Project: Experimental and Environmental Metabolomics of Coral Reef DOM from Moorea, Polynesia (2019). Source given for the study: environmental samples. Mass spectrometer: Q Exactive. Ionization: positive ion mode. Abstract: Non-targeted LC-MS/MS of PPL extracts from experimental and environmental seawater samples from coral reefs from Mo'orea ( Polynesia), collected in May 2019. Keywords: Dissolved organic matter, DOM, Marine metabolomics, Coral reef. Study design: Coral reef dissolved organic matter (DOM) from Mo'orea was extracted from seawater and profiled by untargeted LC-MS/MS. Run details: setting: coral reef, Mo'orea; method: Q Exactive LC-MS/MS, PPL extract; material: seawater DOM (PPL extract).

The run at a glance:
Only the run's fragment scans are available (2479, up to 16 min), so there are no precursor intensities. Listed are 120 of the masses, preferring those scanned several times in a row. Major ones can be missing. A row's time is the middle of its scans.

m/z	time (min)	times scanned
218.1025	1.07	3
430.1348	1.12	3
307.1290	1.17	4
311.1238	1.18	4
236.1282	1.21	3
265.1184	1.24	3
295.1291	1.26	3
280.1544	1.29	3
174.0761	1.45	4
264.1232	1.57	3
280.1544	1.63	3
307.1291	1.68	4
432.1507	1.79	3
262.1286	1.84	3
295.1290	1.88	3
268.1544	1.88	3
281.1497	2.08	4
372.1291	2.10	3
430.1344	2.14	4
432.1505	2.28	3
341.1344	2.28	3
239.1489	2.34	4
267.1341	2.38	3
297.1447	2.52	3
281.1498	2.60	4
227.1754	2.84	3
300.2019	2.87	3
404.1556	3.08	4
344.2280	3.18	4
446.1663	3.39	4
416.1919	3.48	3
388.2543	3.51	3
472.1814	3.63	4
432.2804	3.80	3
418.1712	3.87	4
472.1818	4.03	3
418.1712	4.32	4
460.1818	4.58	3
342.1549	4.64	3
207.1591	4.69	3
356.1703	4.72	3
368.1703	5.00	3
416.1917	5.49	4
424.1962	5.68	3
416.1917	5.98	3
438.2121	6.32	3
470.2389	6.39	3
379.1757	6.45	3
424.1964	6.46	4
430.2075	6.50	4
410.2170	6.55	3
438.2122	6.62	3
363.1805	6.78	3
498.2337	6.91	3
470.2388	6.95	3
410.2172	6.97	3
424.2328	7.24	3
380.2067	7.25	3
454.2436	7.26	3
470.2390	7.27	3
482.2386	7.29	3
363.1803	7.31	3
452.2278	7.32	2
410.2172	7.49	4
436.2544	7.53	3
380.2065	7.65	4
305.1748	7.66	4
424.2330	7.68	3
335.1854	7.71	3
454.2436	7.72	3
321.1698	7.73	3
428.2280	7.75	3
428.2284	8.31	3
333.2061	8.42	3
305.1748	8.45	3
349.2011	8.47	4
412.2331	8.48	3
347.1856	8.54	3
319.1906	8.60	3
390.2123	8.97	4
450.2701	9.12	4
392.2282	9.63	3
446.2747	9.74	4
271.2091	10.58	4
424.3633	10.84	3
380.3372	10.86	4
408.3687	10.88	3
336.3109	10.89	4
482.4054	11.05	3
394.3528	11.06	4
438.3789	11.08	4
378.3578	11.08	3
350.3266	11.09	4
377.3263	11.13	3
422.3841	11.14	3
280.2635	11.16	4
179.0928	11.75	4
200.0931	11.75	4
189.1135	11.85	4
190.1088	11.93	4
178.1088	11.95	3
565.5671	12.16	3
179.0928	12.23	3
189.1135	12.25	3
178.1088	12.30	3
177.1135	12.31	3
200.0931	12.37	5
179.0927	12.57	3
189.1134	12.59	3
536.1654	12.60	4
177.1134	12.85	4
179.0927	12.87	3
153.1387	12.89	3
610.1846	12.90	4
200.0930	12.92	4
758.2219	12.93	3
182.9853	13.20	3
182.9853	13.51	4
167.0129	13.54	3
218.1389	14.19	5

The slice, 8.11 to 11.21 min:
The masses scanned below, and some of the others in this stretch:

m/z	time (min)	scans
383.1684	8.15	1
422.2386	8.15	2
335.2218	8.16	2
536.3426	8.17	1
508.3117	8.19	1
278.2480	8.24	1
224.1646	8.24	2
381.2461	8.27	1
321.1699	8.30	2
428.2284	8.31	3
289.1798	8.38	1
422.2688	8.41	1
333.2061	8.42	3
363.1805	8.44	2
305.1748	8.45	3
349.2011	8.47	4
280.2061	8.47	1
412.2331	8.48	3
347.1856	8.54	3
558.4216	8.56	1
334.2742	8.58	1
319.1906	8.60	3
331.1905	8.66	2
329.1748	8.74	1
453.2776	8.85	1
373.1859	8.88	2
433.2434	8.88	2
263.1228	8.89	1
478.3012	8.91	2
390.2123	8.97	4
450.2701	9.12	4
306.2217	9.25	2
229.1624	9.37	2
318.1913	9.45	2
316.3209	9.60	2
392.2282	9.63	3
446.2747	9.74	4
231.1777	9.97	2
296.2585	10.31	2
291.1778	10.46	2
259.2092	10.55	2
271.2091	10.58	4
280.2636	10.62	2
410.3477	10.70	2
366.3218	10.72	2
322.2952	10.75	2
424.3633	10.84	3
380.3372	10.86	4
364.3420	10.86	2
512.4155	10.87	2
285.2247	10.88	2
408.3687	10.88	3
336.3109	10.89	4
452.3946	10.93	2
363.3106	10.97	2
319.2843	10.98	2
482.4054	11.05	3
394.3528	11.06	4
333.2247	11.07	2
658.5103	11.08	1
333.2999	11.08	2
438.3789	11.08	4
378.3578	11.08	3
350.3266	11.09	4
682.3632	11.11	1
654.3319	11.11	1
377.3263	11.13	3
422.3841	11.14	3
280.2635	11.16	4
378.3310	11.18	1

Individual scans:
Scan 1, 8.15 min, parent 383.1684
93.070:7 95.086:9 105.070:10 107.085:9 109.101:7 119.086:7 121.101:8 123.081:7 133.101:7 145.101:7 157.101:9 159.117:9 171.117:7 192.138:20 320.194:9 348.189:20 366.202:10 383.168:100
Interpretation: Likely formula C17H28O8 ([M+Na]+, ion C17H28NaO8+). Likely class: Carboxylic acids and derivatives. Another ion of the same compound would help confirm this.
Fragment ions:
93.070 = C7H9+
95.086 = C7H11+
105.070 = C8H9+
107.085 = C8H11+
109.101 = C8H13+
119.086 = C9H11+
121.101 = C9H13+
123.081 = C8H11O+
133.101 = C10H13+
145.101 = C11H13+
157.101 = C12H13+
159.117 = C12H15+
171.117 = C13H15+
383.168 = precursor

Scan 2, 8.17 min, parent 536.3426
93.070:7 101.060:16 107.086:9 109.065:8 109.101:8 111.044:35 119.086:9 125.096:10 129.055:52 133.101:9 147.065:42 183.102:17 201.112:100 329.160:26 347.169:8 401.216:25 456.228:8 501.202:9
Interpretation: Likely formula C26H46O10 ([M+NH4]+, ion C26H50NO10+).
Fragment ions:
93.070 = C7H9+
101.060 = C5H9O2+
107.086 = C8H11+
109.065 = C7H9O+
109.101 = C8H13+
111.044 = C6H7O2+
119.086 = C9H11+
125.096 = C8H13O+
129.055 = C6H9O3+
133.101 = C10H13+
147.065 = C6H11O4+
183.102 = C10H15O3+
201.112 = C10H17O4+
347.169 = C16H27O8+

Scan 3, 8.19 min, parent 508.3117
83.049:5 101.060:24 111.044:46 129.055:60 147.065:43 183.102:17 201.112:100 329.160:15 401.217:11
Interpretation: [M+NH4]+ of C24H42O10, probably O=C(CCCCC(=O)OCCCCOC(=O)CCCCC(=O)OCCCCO)OCCCCO. Likely class: Carboxylic acids and derivatives.
Fragment ions:
83.049 = C5H7O+
101.060 = C5H9O2+
111.044 = C6H7O2+
129.055 = C6H9O3+
147.065 = C6H11O4+
183.102 = C10H15O3+
201.112 = C10H17O4+ from *C(=O)CCCCC(=O)OCCCCO
Structure candidates for C24H42O10 [M+NH4]+, most likely first:
O=C(CCCCC(=O)OCCCCOC(=O)CCCCC(=O)OCCCCO)OCCCCO: 78%
other: 22%

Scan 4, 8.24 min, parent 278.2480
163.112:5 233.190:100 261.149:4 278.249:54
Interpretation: Best ion formula, uncertain: C18H32NO+. This scan alone may not settle the call.
Fragment ions:
163.112 = C11H15O+
233.190 = C16H25O+
278.249 = precursor

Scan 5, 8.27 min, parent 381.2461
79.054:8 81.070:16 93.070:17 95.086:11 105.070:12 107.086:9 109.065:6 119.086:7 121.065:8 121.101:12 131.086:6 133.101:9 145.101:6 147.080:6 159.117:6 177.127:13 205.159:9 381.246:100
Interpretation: Ranked ion formulas (unconfirmed): C22H37O3S+ 0.55. Under C22H37O3S+: fragment formulas: 205.159 C14H21O+, 177.127 C12H17O+, 159.117 C12H15+, 147.080 C10H11O+, 145.101 C11H13+, 133.101 C10H13+, 131.086 C10H11+, 121.101 C9H13+, 121.065 C8H9O+, 119.086 C9H11+, 109.065 C7H9O+, 107.086 C8H11+, 105.070 C8H9+, 95.086 C7H11+, 93.070 C7H9+, 81.070 C6H9+, 79.054 C6H7+.

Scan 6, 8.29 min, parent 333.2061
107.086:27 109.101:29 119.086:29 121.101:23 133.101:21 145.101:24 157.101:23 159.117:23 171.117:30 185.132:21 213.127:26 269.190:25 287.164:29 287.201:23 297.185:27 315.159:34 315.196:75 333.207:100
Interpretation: Likely formula C20H28O4 ([M+H]+, ion C20H29O4+).
Fragment ions:
107.086 = C8H11+
109.101 = C8H13+
119.086 = C9H11+
121.101 = C9H13+
133.101 = C10H13+
145.101 = C11H13+
157.101 = C12H13+
159.117 = C12H15+
171.117 = C13H15+
185.132 = C14H17+
213.127 = C15H17O+
269.190 = C19H25O+
287.164 = C18H23O3+
287.201 = C19H27O2+
297.185 = C20H25O2+
315.196 = C20H27O3+
333.207 = precursor

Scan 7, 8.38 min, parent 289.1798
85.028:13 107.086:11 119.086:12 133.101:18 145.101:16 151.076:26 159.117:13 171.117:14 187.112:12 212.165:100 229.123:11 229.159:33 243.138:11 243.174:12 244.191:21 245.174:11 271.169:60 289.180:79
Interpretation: Composition C18H25O3+; not identified further.
Fragment ions:
85.028 = C4H5O2+
107.086 = C8H11+
119.086 = C9H11+
133.101 = C10H13+
145.101 = C11H13+
151.076 = C9H11O2+
159.117 = C12H15+
171.117 = C13H15+
187.112 = C13H15O+
229.123 = C15H17O2+
229.159 = C16H21O+
243.138 = C16H19O2+
243.174 = C17H23O+
271.169 = C18H23O2+
289.180 = precursor

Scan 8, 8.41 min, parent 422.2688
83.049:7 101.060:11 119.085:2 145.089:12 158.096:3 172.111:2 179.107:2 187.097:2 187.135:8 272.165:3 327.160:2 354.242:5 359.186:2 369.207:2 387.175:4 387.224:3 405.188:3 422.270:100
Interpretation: Best ion formula, uncertain: C27H36NO3+.
Fragment ions:
83.049 = C5H7O+
101.060 = C5H9O2+
119.085 = C9H11+
145.089 = C10H11N+•
158.096 = C11H12N+
172.111 = C12H14N+
179.107 = C11H15O2+
187.135 = C13H17N+•
272.165 = C17H22NO2+
422.270 = precursor

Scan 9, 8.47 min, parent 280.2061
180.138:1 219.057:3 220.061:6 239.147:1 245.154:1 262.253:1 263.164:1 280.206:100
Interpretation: Best ion formula, uncertain: C20H26N+. This scan alone may not settle the call.

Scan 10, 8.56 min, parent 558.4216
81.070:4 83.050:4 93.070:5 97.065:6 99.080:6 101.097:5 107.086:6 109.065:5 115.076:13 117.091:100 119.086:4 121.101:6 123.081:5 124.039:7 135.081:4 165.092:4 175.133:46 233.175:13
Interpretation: [M+NH4]+ of C27H56O10; best candidate, uncertain: PPG (9), CC(O)COC(C)COC(C)COC(C)COC(C)COC(C)COC(C)COC(C)COC(C)CO. Likely class: Organooxygen compounds.
Fragment ions:
81.070 = C6H9+
83.050 = C5H7O+
93.070 = C7H9+
97.065 = C6H9O+
99.080 = C6H11O+
101.097 = C6H13O+
107.086 = C8H11+
109.065 = C7H9O+
115.076 = C6H11O2+
117.091 = C6H13O2+
119.086 = C9H11+
121.101 = C9H13+
123.081 = C8H11O+
135.081 = C9H11O+
165.092 = C10H13O2+
175.133 = C9H19O3+
233.175 = C12H25O4+
Structure candidates for C27H56O10 [M+NH4]+, most likely first:
PPG (9), CC(O)COC(C)COC(C)COC(C)COC(C)COC(C)COC(C)COC(C)COC(C)CO: 63%
other: 37%

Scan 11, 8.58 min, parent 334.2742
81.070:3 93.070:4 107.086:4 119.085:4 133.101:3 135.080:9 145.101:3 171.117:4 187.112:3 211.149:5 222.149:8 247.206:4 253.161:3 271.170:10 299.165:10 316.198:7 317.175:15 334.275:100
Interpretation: Best ion formula, uncertain: C21H36NO2+. This scan alone may not settle the call.
Fragment ions:
81.070 = C6H9+
93.070 = C7H9+
107.086 = C8H11+
119.085 = C9H11+
133.101 = C10H13+
135.080 = C9H11O+
145.101 = C11H13+
171.117 = C13H15+
222.149 = C13H20NO2+
247.206 = C17H27O+
334.275 = precursor

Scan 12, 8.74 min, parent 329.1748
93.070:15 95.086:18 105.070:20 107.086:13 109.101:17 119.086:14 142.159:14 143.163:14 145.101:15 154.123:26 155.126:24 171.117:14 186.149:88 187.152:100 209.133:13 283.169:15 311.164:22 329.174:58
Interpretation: Composition C20H25O4+; not identified further.

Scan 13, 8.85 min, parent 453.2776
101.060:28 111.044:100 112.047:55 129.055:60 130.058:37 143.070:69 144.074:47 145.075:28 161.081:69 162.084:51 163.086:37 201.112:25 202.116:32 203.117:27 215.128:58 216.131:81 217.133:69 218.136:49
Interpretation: Low-mass fragments fit 161.081 C7H13O4+, 143.070 C7H11O3+, 129.055 C6H9O3+, 111.044 C6H7O2+, 101.060 C5H9O2+.

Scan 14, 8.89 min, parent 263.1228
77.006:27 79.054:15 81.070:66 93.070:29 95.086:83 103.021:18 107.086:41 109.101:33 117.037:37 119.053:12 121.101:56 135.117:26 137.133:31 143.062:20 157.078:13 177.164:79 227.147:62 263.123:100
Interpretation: Best ion formula, uncertain: C13H24ClOS+.
Fragment ions:
77.006 = C2H5OS+
79.054 = C6H7+
81.070 = C6H9+
93.070 = C7H9+
95.086 = C7H11+
103.021 = C4H7OS+
107.086 = C8H11+
109.101 = C8H13+
117.037 = C5H9OS+
119.053 = C5H11OS+
121.101 = C9H13+
135.117 = C10H15+
137.133 = C10H17+
143.062 = C8H12Cl+
157.078 = C9H14Cl+
177.164 = C13H21+
227.147 = C13H23OS+
263.123 = precursor

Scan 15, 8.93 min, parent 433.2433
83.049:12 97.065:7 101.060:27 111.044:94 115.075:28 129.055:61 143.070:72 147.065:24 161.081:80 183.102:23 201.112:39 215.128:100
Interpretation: Likely formula C21H36O9 ([M+H]+, ion C21H37O9+).
Fragment ions:
83.049 = C5H7O+
97.065 = C6H9O+
101.060 = C5H9O2+
111.044 = C6H7O2+
115.075 = C6H11O2+
129.055 = C6H9O3+
143.070 = C7H11O3+
147.065 = C6H11O4+
161.081 = C7H13O4+
183.102 = C10H15O3+
201.112 = C10H17O4+
215.128 = C11H19O4+

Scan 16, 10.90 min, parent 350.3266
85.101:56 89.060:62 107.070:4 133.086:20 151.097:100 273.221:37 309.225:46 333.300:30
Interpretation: [M+NH4]+ of C19H40O4; a weak lead is 2-[2-(2-tridecoxyethoxy)ethoxy]ethanol, CCCCCCCCCCCCCOCCOCCOCCO or something close to it. Likely class: Organooxygen compounds.
Fragment ions:
85.101 = C6H13+
107.070 = C4H11O3+
151.097 = C6H15O4+
333.300 = C19H41O4+

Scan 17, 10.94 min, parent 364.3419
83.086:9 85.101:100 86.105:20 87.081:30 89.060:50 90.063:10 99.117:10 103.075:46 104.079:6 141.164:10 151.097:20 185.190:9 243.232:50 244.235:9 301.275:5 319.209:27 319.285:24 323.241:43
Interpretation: Best ion formula, uncertain: C20H46NO4+.
Fragment ions:
83.086 = C6H11+
85.101 = C6H13+
87.081 = C5H11O+
99.117 = C7H15+
103.075 = C5H11O2+
141.164 = C10H21+
151.097 = C6H15O4+
185.190 = C12H25O+
319.285 = C18H39O4+

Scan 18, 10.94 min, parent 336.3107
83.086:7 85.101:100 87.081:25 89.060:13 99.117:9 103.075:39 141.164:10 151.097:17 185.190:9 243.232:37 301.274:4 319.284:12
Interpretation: [M+NH4]+ of C18H38O4; a weak lead is Triethylene Glycol Monododecyl Ether, CCCCCCCCCCCCOCCOCCOCCO or something close to it. Likely class: Organooxygen compounds.
Fragment ions:
83.086 = C6H11+
85.101 = C6H13+
87.081 = C5H11O+
99.117 = C7H15+
103.075 = C5H11O2+
141.164 = C10H21+
151.097 = C6H15O4+
243.232 = C15H31O2+
301.274 = C18H37O3+
319.284 = C18H39O4+

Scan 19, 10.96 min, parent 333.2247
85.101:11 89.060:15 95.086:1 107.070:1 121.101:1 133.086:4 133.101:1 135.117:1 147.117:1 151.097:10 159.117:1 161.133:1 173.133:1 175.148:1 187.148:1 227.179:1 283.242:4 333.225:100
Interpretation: Low-mass fragments fit 173.133 C13H17+, 161.133 C12H17+, 159.117 C12H15+, 151.097 C6H15O4+, 147.117 C11H15+, 135.117 C10H15+, 133.101 C10H13+, 133.086 C6H13O3+, 121.101 C9H13+, 95.086 C7H11+, 89.060 C4H9O2+, 85.101 C6H13+. Often a marker: 133.086 (polyethylene glycol unit), 89.060 (polyethylene glycol unit); isomers are possible.

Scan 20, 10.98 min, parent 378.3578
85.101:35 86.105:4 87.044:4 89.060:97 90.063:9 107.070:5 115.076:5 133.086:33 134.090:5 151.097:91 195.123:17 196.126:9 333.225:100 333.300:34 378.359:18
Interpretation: Best ion formula, uncertain: C21H48NO4+.
Fragment ions:
85.101 = C6H13+
87.044 = C4H7O2+
107.070 = C4H11O3+
115.076 = C6H11O2+
151.097 = C6H15O4+
333.300 = C19H41O4+
378.359 = precursor

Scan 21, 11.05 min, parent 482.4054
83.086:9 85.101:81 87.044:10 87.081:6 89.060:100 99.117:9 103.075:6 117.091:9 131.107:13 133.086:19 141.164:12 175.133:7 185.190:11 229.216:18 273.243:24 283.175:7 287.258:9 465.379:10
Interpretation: [M+NH4]+ of C25H52O7; a weak lead is CCCCCCCCCCCCCOCCOCCOCCOCCOCCOCCO or something close to it.
Fragment ions:
83.086 = C6H11+
85.101 = C6H13+
87.044 = C4H7O2+
87.081 = C5H11O+
99.117 = C7H15+
103.075 = C5H11O2+
117.091 = C6H13O2+
131.107 = C7H15O2+
141.164 = C10H21+
175.133 = C9H19O3+
185.190 = C12H25O+
229.216 = C14H29O2+
283.175 = C12H27O7+
465.379 = C25H53O7+

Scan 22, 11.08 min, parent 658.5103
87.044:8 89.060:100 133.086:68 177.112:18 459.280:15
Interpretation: Likely formula C33H68O11 ([M+NH4]+, ion C33H72NO11+). Likely class: Organooxygen compounds.
Fragment ions:
87.044 = C4H7O2+
89.060 = C4H9O2+
133.086 = C6H13O3+
177.112 = C8H17O4+
459.280 = C20H43O11+
Structure candidates for C33H68O11 [M+NH4]+, most likely first:
C13-Alcohol-10-ethoxylate, CCCCCCCCCCCCCOCCOCCOCCOCCOCCOCCOCCOCCOCCOCCO: 23%
CCCCCCCCCCCC(C)OCCOCCOCCOCCOCCOCCOCCOCCOCCOCCO: 20%
CC(C)CCCCCCCCCCOCCOCCOCCOCCOCCOCCOCCOCCOCCOCCO: 5%
other: 52%

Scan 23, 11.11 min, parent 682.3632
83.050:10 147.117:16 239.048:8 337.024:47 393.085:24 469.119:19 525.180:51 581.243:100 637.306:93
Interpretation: Neutral losses: C2H7N to 637.306. Low-mass fragments fit 147.117 C11H15+, 83.050 C5H7O+.

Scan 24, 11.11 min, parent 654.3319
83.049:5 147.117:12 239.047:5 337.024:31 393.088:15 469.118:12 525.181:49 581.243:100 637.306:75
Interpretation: [M+NH4]+ of C33H50O8P2; best candidate, uncertain: CC(C)(C)c1ccc(OP2(=O)OCC3(CO2)COP(=O)(Oc2ccc(C(C)(C)C)cc2C(C)(C)C)OC3)c(C(C)(C)C)c1. Likely class: Organic phosphoric acids and derivatives.
Fragment ions:
83.049 = C5H7O+
147.117 = C11H15+
239.047 = C11H12O4P+
337.024 = C11H15O8P2+
393.088 = C18H21NO5P2+•
469.118 = C21H27O8P2+
525.181 = C25H35O8P2+
581.243 = C29H43O8P2+
637.306 = C33H51O8P2+
Structure candidates for C33H50O8P2 [M+NH4]+, most likely first:
CC(C)(C)c1ccc(OP2(=O)OCC3(CO2)COP(=O)(Oc2ccc(C(C)(C)C)cc2C(C)(C)C)OC3)c(C(C)(C)C)c1: 66%
other: 34%

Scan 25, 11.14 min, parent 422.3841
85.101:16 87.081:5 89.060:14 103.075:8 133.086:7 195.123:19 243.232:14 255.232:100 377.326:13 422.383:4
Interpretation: Likely formula C23H48O5 ([M+NH4]+, ion C23H52NO5+). Much of the strong signal is not assigned to this ion.

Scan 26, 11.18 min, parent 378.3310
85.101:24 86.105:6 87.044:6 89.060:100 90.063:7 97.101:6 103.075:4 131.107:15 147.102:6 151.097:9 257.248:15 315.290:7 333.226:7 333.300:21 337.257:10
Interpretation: Low-mass fragments fit 151.097 C6H15O4+, 147.102 C7H15O3+, 131.107 C7H15O2+, 97.101 C7H13+, 89.060 C4H9O2+, 87.044 C4H7O2+, 85.101 C6H13+. Often a marker: 89.060 (polyethylene glycol unit); isomers are possible.

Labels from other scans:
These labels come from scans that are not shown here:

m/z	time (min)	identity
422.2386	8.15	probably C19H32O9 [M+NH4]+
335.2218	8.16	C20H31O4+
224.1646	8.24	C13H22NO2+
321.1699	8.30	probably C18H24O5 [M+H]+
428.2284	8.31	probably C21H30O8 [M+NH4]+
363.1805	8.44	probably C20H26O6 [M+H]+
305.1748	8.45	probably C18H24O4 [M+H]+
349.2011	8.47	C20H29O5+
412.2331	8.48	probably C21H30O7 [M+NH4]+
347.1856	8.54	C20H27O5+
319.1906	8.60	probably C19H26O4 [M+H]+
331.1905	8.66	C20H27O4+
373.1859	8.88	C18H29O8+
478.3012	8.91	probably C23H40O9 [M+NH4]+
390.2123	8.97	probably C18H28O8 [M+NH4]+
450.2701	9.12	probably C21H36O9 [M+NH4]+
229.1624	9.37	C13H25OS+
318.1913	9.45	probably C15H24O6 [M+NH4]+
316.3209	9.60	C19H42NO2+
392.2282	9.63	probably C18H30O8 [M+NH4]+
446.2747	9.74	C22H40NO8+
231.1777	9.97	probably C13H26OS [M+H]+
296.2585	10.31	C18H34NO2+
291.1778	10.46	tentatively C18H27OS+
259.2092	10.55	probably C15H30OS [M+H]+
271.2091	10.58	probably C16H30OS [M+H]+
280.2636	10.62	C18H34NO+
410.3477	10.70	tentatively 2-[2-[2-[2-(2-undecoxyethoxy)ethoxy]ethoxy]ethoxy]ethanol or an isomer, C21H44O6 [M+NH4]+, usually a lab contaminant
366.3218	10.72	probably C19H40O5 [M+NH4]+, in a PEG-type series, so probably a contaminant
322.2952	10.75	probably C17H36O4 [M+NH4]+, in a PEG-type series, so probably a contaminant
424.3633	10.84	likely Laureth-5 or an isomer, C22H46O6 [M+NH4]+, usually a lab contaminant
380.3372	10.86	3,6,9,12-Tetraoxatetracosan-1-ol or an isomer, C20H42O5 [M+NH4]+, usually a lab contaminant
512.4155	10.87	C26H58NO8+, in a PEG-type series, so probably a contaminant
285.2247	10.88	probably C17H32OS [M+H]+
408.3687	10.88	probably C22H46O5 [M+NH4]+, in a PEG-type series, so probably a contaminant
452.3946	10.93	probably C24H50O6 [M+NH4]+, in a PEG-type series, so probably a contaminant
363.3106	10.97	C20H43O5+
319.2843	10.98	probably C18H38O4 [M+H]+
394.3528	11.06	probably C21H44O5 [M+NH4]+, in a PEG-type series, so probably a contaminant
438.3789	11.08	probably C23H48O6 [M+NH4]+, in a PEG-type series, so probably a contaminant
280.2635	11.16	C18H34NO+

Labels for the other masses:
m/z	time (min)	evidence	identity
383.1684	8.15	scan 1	probably C17H28O8 [M+Na]+
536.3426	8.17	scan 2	probably C26H46O10 [M+NH4]+
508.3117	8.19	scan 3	likely O=C(CCCCC(=O)OCCCCOC(=O)CCCCC(=O)OCCCCO)OCCCCO, C24H42O10 [M+NH4]+, usually a lab contaminant
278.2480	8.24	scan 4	tentatively C18H32NO+
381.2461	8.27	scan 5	unassigned
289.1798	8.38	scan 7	C18H25O3+
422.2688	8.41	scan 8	tentatively C27H36NO3+
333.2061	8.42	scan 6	probably C20H28O4 [M+H]+
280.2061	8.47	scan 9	tentatively C20H26N+
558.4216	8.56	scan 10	tentatively PPG (9), C27H56O10 [M+NH4]+, usually a lab contaminant
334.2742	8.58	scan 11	tentatively C21H36NO2+
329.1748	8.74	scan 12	probably C20H25O4+
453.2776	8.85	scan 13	unassigned
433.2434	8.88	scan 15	probably C21H36O9 [M+H]+
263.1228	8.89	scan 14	tentatively C13H24ClOS+
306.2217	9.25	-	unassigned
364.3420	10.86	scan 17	tentatively C20H46NO4+, in a PEG-type series, so probably a contaminant
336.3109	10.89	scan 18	tentatively Triethylene Glycol Monododecyl Ether or an isomer, C18H38O4 [M+NH4]+, usually a lab contaminant
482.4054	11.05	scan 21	tentatively CCCCCCCCCCCCCOCCOCCOCCOCCOCCOCCO or an isomer, C25H52O7 [M+NH4]+, usually a lab contaminant
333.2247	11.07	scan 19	unassigned
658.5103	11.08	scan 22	probably C33H68O11 [M+NH4]+
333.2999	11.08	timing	probably [M+H]+ of the molecule that gives 350.3266 (tentatively 2-[2-(2-tridecoxyethoxy)ethoxy]ethanol or an isomer), usually a lab contaminant
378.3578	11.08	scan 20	tentatively C21H48NO4+
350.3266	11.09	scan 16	tentatively 2-[2-(2-tridecoxyethoxy)ethoxy]ethanol or an isomer, C19H40O4 [M+NH4]+, usually a lab contaminant
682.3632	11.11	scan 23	unassigned
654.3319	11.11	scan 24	tentatively CC(C)(C)c1ccc(OP2(=O)OCC3(CO2)COP(=O)(Oc2ccc(C(C)(C)C)cc2C(C)(C)C)OC3)c(C(C)(C)C)c1, C33H50O8P2 [M+NH4]+, usually a lab contaminant
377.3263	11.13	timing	probably [M+H]+ of the molecule that gives 394.3528 (C21H44O5), in a PEG-type series, so probably a contaminant
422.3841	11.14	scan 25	probably C23H48O5 [M+NH4]+ (the spectrum may be mixed)
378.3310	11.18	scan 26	unassigned

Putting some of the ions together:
- At 11.06 min, 2 masses probably come from one molecule, C21H44O5, in a PEG-type series, so probably a contaminant: 394.3528 [M+NH4]+ and 377.3263 [M+H]+.
- At 11.09 min, 2 masses probably come from one molecule, tentatively 2-[2-(2-tridecoxyethoxy)ethoxy]ethanol or an isomer (C19H40O4), usually a lab contaminant: 350.3266 [M+NH4]+ and 333.2999 [M+H]+.